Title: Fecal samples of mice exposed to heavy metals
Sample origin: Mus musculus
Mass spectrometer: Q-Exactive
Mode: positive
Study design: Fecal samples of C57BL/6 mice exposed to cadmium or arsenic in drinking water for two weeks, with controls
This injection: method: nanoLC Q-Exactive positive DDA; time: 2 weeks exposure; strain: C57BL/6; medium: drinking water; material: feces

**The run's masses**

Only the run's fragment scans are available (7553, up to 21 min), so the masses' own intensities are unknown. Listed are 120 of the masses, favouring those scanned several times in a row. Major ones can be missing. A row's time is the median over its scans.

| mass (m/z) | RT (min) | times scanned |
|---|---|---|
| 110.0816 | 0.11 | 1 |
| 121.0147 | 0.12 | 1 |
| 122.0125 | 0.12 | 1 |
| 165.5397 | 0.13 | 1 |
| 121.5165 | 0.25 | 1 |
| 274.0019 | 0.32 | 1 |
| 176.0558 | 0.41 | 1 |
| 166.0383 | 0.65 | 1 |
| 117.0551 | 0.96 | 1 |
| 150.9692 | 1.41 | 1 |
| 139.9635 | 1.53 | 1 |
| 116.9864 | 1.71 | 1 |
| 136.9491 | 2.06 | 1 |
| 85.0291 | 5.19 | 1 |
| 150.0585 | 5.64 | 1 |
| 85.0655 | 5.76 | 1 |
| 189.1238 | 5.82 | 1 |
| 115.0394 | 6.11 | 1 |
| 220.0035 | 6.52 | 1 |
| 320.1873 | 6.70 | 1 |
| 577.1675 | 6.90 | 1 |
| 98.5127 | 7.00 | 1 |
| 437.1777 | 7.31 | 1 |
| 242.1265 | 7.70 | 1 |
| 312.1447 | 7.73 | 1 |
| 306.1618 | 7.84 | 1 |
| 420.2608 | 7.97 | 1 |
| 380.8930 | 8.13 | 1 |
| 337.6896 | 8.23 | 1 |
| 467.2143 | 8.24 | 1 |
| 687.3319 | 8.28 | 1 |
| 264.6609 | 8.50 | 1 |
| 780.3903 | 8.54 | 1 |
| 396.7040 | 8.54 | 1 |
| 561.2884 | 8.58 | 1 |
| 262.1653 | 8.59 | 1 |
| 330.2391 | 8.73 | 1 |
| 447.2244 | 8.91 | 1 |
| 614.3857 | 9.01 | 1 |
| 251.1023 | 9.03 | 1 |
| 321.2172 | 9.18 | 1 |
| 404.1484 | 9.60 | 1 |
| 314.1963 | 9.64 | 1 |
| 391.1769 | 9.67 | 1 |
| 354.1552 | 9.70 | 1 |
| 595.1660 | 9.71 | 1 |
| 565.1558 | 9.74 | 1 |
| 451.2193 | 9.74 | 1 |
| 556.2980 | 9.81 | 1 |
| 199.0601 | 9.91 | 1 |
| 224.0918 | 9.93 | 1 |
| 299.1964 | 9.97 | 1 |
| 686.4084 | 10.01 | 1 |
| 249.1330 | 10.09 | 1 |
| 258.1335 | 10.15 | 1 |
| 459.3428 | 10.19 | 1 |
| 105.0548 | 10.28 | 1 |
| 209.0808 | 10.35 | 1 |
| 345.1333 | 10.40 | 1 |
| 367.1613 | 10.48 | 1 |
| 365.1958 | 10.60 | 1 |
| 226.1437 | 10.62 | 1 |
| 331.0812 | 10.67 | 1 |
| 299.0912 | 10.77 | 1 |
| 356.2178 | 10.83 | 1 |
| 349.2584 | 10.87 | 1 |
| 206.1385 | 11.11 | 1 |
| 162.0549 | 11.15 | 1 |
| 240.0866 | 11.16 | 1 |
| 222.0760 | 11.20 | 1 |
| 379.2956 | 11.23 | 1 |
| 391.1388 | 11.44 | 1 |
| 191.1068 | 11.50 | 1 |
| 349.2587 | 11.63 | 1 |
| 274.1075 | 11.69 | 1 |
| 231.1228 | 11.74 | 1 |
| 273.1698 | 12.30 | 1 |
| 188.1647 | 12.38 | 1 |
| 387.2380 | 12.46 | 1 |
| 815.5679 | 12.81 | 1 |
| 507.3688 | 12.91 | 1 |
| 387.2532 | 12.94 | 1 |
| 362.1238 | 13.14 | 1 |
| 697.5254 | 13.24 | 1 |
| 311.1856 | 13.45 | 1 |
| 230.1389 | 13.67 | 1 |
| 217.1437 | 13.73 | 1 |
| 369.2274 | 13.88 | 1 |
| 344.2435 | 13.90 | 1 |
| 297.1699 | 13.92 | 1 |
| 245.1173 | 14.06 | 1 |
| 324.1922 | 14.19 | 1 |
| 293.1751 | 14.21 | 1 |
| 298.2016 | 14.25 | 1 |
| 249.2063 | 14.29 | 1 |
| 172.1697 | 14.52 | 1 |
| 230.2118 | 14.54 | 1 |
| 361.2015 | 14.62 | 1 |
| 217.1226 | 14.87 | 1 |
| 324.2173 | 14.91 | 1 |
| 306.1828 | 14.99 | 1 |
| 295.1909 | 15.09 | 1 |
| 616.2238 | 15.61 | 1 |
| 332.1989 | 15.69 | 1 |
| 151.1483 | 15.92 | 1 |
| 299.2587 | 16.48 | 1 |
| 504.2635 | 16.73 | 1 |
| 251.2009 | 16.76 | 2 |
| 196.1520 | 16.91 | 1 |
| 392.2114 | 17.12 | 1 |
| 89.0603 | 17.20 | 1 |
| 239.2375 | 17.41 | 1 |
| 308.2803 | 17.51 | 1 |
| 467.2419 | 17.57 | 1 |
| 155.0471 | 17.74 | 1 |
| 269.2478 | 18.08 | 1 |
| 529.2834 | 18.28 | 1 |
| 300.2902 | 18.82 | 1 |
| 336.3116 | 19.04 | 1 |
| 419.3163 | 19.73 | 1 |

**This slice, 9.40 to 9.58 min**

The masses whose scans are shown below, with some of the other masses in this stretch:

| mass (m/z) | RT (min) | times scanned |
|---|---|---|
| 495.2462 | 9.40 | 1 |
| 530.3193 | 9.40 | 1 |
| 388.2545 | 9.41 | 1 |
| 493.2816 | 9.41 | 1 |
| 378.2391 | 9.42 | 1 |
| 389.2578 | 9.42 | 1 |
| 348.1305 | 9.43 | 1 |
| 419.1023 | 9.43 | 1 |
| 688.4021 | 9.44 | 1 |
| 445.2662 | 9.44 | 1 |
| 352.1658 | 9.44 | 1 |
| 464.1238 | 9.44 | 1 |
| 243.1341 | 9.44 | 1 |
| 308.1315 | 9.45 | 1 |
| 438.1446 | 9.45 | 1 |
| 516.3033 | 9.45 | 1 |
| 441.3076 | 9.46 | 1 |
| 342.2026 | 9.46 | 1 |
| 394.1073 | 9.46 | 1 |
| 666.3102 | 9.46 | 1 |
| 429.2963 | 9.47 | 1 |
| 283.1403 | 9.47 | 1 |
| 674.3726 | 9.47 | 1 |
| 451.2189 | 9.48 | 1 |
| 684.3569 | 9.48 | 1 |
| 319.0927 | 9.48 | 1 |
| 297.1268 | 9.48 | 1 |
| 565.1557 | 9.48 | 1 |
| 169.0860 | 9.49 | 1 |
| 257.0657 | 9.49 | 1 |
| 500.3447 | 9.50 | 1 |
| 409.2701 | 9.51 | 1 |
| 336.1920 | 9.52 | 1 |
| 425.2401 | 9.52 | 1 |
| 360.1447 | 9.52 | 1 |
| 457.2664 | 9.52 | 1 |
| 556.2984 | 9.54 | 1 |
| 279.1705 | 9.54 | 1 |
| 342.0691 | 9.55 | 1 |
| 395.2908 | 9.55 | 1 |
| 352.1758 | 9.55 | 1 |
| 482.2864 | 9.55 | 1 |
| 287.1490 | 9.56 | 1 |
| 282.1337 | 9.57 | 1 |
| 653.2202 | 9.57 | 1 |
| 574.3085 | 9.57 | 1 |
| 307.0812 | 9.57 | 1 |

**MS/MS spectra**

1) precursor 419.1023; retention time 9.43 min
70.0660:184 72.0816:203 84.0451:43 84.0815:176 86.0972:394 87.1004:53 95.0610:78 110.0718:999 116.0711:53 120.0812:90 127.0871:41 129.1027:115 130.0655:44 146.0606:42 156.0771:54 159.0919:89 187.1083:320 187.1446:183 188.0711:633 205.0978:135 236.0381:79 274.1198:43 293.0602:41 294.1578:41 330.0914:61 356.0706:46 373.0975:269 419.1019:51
Precursor loses CH2O2 to 373.0975. By mass alone: 159.0919 C10H11N2+, 156.0771 C6H10N3O2+, 120.0812 C8H10N+, 116.0711 C5H10NO2+, 110.0718 C5H8N3+, 95.0610 C5H7N2+, 86.0972 C5H12N+, 84.0815 C5H10N+, 72.0816 C4H10N+, 70.0660 C4H8N+. Often a marker: 110.0718 (histidine immonium), 86.0972 (leucine or isoleucine immonium), 84.0815 (lysine or pipecolate immonium); isomers are possible. Tentative formulas, best first: C18H19N4O6S+ 0.46. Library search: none.

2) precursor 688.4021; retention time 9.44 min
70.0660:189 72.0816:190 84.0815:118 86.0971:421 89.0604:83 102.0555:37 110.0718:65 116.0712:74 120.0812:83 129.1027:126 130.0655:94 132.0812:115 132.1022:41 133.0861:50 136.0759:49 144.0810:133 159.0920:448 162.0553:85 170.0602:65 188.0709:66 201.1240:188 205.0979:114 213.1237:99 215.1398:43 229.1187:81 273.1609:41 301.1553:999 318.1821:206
By mass alone: 159.0920 C10H11N2+, 144.0810 C10H10N+, 132.0812 C9H10N+, 130.0655 C9H8N+, 120.0812 C8H10N+, 116.0712 C5H10NO2+, 110.0718 C5H8N3+, 89.0604 C4H9O2+, 86.0971 C5H12N+, 84.0815 C5H10N+, 72.0816 C4H10N+, 70.0660 C4H8N+. Often a marker: 159.0920 (tryptophan immonium), 86.0971 (leucine or isoleucine immonium), 70.0660 (proline immonium); isomers are possible. Formula: undetermined. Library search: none.

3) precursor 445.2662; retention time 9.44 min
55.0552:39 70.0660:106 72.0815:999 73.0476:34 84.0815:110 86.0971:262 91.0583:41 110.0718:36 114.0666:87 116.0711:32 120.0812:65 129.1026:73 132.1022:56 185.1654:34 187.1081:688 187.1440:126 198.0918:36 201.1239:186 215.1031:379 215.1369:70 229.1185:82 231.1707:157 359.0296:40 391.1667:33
Likely formula C20H36N4O7 ([M+H]+, ion C20H37N4O7+).
Peak assignments:
231.1707 C11H23N2O3+
229.1185 C10H17N2O4+
215.1031 C9H15N2O4+
201.1239 C9H17N2O3+
187.1440 C9H19N2O2+
187.1081 C8H15N2O3+
132.1022 C6H14NO2+
129.1026 C6H13N2O+
120.0812 C8H10N+
114.0666 C4H8N3O+
86.0971 C5H12N+
84.0815 C5H10N+
72.0815 C4H10N+
70.0660 C4H8N+

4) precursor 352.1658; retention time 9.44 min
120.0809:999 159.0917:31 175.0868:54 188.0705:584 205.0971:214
H-phe-trp-oh, C20H21N3O3, [M+H]+, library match (level 2). SMILES NC(Cc1ccccc1)C(=O)NC(Cc1c[nH]c2ccccc12)C(=O)O Regioisomers cannot be ruled out by MS2. Belongs to Organic acids and derivatives > Carboxylic acids and derivatives.
Peak assignments:
205.0971 C11H13N2O2+ (*NC(Cc1c[nH]c2ccccc12)C(=O)O)
188.0705 C11H10NO2+ (*C(Cc1c[nH]c2ccccc12)C(=O)O)
175.0868 C10H11N2O+
159.0917 C10H11N2+ tryptophan immonium
120.0809 C8H10N+ phenylalanine immonium

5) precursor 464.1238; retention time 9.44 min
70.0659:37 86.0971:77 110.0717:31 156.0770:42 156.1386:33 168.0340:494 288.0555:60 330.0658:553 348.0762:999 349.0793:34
By mass alone: 86.0971 C5H12N+. Formula: undetermined. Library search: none.

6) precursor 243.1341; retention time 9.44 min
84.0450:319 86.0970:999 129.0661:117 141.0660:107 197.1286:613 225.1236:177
Ion formula C11H19N2O4+; adduct and structure open.
Peak assignments:
225.1236 C11H17N2O3+ (H2O lost)
197.1286 C10H17N2O2+ (CH2O2 lost)
141.0660 C6H9N2O2+
129.0661 C5H9N2O2+
86.0970 C5H12N+
84.0450 C4H6NO+

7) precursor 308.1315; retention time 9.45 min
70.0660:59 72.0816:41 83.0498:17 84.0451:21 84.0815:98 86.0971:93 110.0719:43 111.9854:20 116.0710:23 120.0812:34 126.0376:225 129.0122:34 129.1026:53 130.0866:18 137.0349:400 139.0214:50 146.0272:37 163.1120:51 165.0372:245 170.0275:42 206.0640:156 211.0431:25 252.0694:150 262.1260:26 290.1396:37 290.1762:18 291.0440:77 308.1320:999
Precursor loses C4H8 to 252.0694. By mass alone: 120.0812 C8H10N+, 116.0710 C5H10NO2+, 86.0971 C5H12N+, 84.0815 C5H10N+, 84.0451 C4H6NO+, 72.0816 C4H10N+, 70.0660 C4H8N+. Often a marker: 86.0971 (leucine or isoleucine immonium), 84.0815 (lysine or pipecolate immonium); isomers are possible. Formula: undetermined. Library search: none.

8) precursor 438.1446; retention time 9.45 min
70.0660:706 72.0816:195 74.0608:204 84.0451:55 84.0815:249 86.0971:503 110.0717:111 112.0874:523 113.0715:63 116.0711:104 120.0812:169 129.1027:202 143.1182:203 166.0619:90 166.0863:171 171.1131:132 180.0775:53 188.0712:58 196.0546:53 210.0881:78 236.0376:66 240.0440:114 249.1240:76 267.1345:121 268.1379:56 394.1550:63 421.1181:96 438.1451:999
Precursor loses NH3 to 421.1181. Tentative formulas, best first: C26H20N3O4+ 0.63; C18H24N5O6S+ 0.31. The first would be C26H19N3O4 as [M+H]+. Under C26H20N3O4+: assigned product ions: 421.1181 C26H17N2O4+, 394.1550 C25H20N3O2+, 188.0712 C11H10NO2+, 180.0775 C8H10N3O2+, 166.0619 C7H8N3O2+, 120.0812 C8H10N+, 113.0715 C5H9N2O+, 110.0717 C5H8N3+, 84.0451 C4H6NO+, 74.0608 C3H8NO+, 70.0660 C4H8N+. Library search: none.

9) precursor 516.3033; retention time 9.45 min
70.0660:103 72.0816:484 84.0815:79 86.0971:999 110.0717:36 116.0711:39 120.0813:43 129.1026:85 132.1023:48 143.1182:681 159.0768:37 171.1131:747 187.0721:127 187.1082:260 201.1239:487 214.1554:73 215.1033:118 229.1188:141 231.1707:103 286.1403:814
Likely formula C23H41N5O8 ([M+H]+, ion C23H42N5O8+).
Peak assignments:
286.1403 C12H20N3O5+
231.1707 C11H23N2O3+
229.1188 C10H17N2O4+
215.1033 C9H15N2O4+
214.1554 C10H20N3O2+
201.1239 C9H17N2O3+
187.1082 C8H15N2O3+
187.0721 C7H11N2O4+
171.1131 C8H15N2O2+
143.1182 C7H15N2O+
132.1023 C6H14NO2+
129.1026 C6H13N2O+
120.0813 C8H10N+
86.0971 C5H12N+
84.0815 C5H10N+
72.0816 C4H10N+
70.0660 C4H8N+

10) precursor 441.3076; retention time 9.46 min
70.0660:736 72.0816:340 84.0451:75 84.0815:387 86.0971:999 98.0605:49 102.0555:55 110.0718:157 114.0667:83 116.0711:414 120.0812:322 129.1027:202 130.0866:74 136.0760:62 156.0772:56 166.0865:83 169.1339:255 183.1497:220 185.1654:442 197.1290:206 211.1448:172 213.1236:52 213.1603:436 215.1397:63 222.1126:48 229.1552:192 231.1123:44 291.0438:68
Likely formula C22H40N4O5 ([M+H]+, ion C22H41N4O5+).
Peak assignments:
229.1552 C11H21N2O3+
222.1126 C12H16NO3+
215.1397 C10H19N2O3+
213.1603 C11H21N2O2+
213.1236 C10H17N2O3+
211.1448 C11H19N2O2+
197.1290 C10H17N2O2+
185.1654 C10H21N2O+
183.1497 C10H19N2O+
169.1339 C9H17N2O+
166.0865 C9H12NO2+
156.0772 C6H10N3O2+
136.0760 C8H10NO+
130.0866 C6H12NO2+
129.1027 C6H13N2O+
120.0812 C8H10N+
116.0711 C5H10NO2+
114.0667 C4H8N3O+
110.0718 C5H8N3+
102.0555 C4H8NO2+
98.0605 C5H8NO+
86.0971 C5H12N+
84.0815 C5H10N+
84.0451 C4H6NO+
72.0816 C4H10N+
70.0660 C4H8N+

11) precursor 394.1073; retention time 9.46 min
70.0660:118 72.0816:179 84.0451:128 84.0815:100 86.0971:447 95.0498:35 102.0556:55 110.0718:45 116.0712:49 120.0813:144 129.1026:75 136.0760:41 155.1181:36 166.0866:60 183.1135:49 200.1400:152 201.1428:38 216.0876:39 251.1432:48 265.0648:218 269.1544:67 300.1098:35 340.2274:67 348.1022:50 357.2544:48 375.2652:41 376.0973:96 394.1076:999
Tentative composition C17H20N3O6S+.
Peak assignments:
394.1076 precursor
376.0973 C17H18N3O5S+ (H2O lost)
348.1022 C16H18N3O4S+ (CH2O2 lost)
269.1544 C16H19N3O+•
265.0648 C12H13N2O3S+
251.1432 C16H17N3+•
216.0876 C9H14NO5+
183.1135 C9H15N2O2+
166.0866 C9H12NO2+
155.1181 C8H15N2O+
136.0760 C8H10NO+
129.1026 C6H13N2O+
120.0813 C8H10N+
116.0712 C5H10NO2+
110.0718 C5H8N3+
102.0556 C4H8NO2+
95.0498 C6H7O+
86.0971 C5H12N+
84.0815 C5H10N+
84.0451 C4H6NO+
72.0816 C4H10N+
70.0660 C4H8N+

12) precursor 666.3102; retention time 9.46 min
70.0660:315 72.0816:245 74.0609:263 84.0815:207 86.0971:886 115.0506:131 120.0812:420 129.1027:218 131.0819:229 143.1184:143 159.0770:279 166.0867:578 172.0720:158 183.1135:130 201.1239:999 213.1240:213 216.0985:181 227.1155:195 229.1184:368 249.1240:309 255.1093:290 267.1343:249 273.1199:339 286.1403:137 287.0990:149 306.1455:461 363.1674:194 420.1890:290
Likely formula C29H43N7O11 ([M+H]+, ion C29H44N7O11+).
Peak assignments:
306.1455 C15H20N3O4+
286.1403 C12H20N3O5+
267.1343 C13H19N2O4+
249.1240 C13H17N2O3+
229.1184 C10H17N2O4+
227.1155 C9H15N4O3+
216.0985 C8H14N3O4+
213.1240 C10H17N2O3+
201.1239 C9H17N2O3+
183.1135 C9H15N2O2+
172.0720 C6H10N3O3+
166.0867 C9H12NO2+
159.0770 C6H11N2O3+
143.1184 C7H15N2O+
131.0819 C5H11N2O2+
129.1027 C6H13N2O+
120.0812 C8H10N+
115.0506 C4H7N2O2+
86.0971 C5H12N+
84.0815 C5H10N+
74.0609 C3H8NO+
72.0816 C4H10N+
70.0660 C4H8N+

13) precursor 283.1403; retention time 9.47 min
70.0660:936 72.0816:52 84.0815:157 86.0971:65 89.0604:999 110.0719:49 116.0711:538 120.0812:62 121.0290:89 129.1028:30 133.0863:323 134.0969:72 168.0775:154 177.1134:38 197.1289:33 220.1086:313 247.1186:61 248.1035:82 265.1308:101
Ion formula C12H19N4O4+; adduct and structure open. Likely class: Carboxylic acids and derivatives.
Peak assignments:
265.1308 C12H17N4O3+ (H2O lost)
248.1035 C12H14N3O3+ (H2O + NH3 lost)
220.1086 C11H14N3O2+ (CH5NO2 lost)
168.0775 C7H10N3O2+
134.0969 C9H12N+
133.0863 C6H13O3+
121.0290 C7H5O2+
120.0812 C8H10N+
116.0711 C5H10NO2+
110.0719 C5H8N3+
89.0604 C4H9O2+
86.0971 C5H12N+
84.0815 C5H10N+
72.0816 C4H10N+
70.0660 C4H8N+

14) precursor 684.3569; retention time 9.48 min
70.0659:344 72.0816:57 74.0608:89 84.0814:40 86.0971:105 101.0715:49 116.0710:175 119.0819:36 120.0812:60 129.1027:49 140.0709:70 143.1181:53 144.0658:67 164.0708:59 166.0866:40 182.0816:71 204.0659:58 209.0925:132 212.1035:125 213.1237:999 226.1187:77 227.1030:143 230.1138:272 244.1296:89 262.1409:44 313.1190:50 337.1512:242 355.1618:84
Likely formula C30H49N7O11 ([M+H]+, ion C30H50N7O11+). Likely class: Carboxylic acids and derivatives.
Peak assignments:
313.1190 C17H17N2O4+
262.1409 C10H20N3O5+
244.1296 C10H18N3O4+
230.1138 C9H16N3O4+
227.1030 C10H15N2O4+
226.1187 C10H16N3O3+
213.1237 C10H17N2O3+
212.1035 C9H14N3O3+
209.0925 C10H13N2O3+
204.0659 C11H10NO3+
182.0816 C9H12NO3+
166.0866 C9H12NO2+
164.0708 C9H10NO2+
144.0658 C6H10NO3+
143.1181 C7H15N2O+
140.0709 C7H10NO2+
129.1027 C6H13N2O+
120.0812 C8H10N+
116.0710 C5H10NO2+
101.0715 C4H9N2O+
86.0971 C5H12N+
84.0814 C5H10N+
74.0608 C3H8NO+
72.0816 C4H10N+
70.0659 C4H8N+

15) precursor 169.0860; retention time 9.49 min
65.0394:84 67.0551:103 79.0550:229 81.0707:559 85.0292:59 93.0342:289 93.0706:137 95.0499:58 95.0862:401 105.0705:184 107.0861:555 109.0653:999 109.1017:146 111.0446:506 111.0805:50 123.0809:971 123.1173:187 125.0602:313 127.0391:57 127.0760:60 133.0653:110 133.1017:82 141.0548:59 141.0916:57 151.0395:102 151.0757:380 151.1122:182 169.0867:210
Ion formula C9H13O3+; adduct and structure open.
Peak assignments:
169.0867 precursor
151.0757 C9H11O2+ (H2O lost)
141.0916 C8H13O2+ (CO lost)
141.0548 C7H9O3+ (C2H4 lost)
133.0653 C9H9O+ (2 H2O lost)
127.0760 C7H11O2+ (C2H2O lost)
127.0391 C6H7O3+ (C3H6 lost)
125.0602 C7H9O2+ (C2H4O lost)
123.0809 C8H11O+ (CH2O2 lost)
111.0805 C7H11O+ (C2H2O2 lost)
111.0446 C6H7O2+ (C3H6O lost)
109.0653 C7H9O+ (C2H4O2 lost)
107.0861 C8H11+ (CH2O3 lost)
105.0705 C8H9+ (CH2O2 + H2O lost)
95.0862 C7H11+ (C2H2O3 lost)
95.0499 C6H7O+ (C3H6O2 lost)
93.0706 C7H9+ (C2H4O3 lost)
93.0342 C6H5O+ (C3H8O2 lost)
85.0292 C4H5O2+ (C5H8O lost)
81.0707 C6H9+ (C3H4O3 lost)
79.0550 C6H7+ (C3H6O3 lost)
67.0551 C5H7+
65.0394 C5H5+
Possible structures for C9H12O3 [M+H]+ (probability):
3-methyl-2-(3-oxobutyl)-2H-furan-5-one, CC(=O)CCC1OC(=O)C=C1C: 0.09
Epoxyoxophorone, CC1(C)CC(=O)C2OC2(C)C1=O: 0.04
2-(3-oxobutyl)cyclopentane-1,3-dione, CC(=O)CCC1C(=O)CCC1=O: 0.03
CC(=O)CCC1=C(C)COC1=O (in silico): 0.03
not listed: 0.81

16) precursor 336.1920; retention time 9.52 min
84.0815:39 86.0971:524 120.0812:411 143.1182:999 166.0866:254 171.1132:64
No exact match. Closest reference: H-Leu-Phe-OH, CC(C)CC(N)C(=O)NC(Cc1ccccc1)C(=O)O ([M+H]+ 279.1703), shifted by +57.0215 (+C2H3NO). 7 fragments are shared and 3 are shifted. Formula C17H25N3O4, [M+H]+. Treat the relationship as a lead only.
Peak assignments:
166.0866 C9H12NO2+
143.1182 C7H15N2O+
120.0812 C8H10N+
86.0971 C5H12N+
84.0815 C5H10N+

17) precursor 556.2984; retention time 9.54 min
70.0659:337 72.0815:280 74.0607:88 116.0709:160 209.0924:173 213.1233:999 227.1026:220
Ion formula C25H42N5O9+; adduct and structure open. Likely class: Polypeptides.
Peak assignments:
209.0924 C10H13N2O3+
116.0709 C5H10NO2+
74.0607 C3H8NO+
72.0815 C4H10N+
70.0659 C4H8N+

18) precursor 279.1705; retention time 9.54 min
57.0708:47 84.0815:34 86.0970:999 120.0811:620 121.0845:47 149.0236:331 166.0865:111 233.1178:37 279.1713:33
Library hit: H-Leu-Phe-OH; C15H22N2O3; [M+H]+; CC(C)CC(N)C(=O)NC(Cc1ccccc1)C(=O)O. No standard was run, so an isomer is possible. Belongs to Carboxylic acids and derivatives.
Peak assignments:
279.1713 precursor
166.0865 C9H12NO2+
149.0236 C8H5O3+
120.0811 C8H10N+
86.0970 C5H12N+
84.0815 C5H10N+

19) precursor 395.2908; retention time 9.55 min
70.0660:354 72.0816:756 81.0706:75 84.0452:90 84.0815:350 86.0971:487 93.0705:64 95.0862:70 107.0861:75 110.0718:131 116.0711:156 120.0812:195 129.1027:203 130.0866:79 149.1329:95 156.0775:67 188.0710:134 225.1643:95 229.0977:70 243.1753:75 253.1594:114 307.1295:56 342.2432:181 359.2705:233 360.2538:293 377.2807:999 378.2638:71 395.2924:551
Ion formula C22H39N2O4+; adduct and structure open.
Peak assignments:
395.2924 precursor
378.2638 C22H36NO4+ (NH3 lost)
377.2807 C22H37N2O3+ (H2O lost)
360.2538 C22H34NO3+ (H2O + NH3 lost)
359.2705 C22H35N2O2+ (2 H2O lost)
342.2432 C22H32NO2+ (2 H2O + NH3 lost)
188.0710 C11H10NO2+
149.1329 C11H17+
130.0866 C6H12NO2+
129.1027 C6H13N2O+
120.0812 C8H10N+
116.0711 C5H10NO2+
107.0861 C8H11+
95.0862 C7H11+
93.0705 C7H9+
86.0971 C5H12N+
84.0815 C5H10N+
84.0452 C4H6NO+
81.0706 C6H9+
72.0816 C4H10N+
70.0660 C4H8N+

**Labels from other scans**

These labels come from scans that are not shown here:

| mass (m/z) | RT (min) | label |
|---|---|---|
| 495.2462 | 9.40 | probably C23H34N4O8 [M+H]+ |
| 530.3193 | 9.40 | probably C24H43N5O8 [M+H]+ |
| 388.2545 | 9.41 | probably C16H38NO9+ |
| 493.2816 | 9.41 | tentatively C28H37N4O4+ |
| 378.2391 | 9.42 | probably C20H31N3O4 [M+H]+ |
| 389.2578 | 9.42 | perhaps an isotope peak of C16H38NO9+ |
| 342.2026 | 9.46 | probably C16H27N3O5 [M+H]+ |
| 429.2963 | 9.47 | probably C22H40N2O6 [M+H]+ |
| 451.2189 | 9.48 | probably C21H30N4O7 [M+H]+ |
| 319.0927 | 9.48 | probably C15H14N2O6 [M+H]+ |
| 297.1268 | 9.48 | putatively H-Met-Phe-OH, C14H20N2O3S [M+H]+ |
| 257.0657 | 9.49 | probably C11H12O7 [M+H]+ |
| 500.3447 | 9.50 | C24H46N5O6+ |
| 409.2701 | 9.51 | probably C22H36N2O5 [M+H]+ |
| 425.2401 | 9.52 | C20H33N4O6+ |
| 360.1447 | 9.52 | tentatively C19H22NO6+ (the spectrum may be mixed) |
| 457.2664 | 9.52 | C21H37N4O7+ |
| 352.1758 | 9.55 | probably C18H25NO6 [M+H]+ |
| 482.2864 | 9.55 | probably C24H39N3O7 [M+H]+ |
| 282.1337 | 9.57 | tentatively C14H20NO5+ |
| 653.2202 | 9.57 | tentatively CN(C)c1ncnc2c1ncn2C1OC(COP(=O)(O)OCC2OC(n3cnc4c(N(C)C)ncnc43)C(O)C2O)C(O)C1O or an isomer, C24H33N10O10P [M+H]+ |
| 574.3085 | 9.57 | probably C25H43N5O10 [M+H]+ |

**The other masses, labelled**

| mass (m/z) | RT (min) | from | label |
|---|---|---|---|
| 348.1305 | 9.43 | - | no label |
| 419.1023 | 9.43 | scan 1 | no label |
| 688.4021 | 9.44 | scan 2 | no label |
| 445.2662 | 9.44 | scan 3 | probably C20H36N4O7 [M+H]+ |
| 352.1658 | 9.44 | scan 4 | putatively H-phe-trp-oh, C20H21N3O3 [M+H]+ |
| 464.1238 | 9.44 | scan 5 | no label |
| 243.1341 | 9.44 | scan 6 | C11H19N2O4+ |
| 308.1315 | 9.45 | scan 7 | no label |
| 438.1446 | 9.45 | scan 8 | no label |
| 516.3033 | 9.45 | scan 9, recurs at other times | probably C23H41N5O8 [M+H]+ (perhaps background, or a peak's tail) |
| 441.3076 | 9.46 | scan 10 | probably C22H40N4O5 [M+H]+ |
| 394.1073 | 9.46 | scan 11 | tentatively C17H20N3O6S+ |
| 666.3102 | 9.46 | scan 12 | probably C29H43N7O11 [M+H]+ |
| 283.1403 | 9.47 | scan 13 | C12H19N4O4+ |
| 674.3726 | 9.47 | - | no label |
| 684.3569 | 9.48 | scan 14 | probably C30H49N7O11 [M+H]+ |
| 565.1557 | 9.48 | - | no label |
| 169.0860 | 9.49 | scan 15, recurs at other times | C9H13O3+ (perhaps background, or a peak's tail) |
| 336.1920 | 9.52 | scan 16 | probably C17H25N3O4 [M+H]+ |
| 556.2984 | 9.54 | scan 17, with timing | probably [M+H-H2O]+ of the molecule that gives 574.3085 (C25H43N5O10) |
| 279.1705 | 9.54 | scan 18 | putatively H-Leu-Phe-OH or an isomer, C15H22N2O3 [M+H]+ |
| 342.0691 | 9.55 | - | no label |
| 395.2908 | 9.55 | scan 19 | C22H39N2O4+ |
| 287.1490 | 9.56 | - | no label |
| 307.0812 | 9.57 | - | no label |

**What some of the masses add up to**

- At 9.57 min, 2 masses probably come from one molecule, C25H43N5O10: 574.3085 [M+H]+ and 556.2984 [M+H-H2O]+.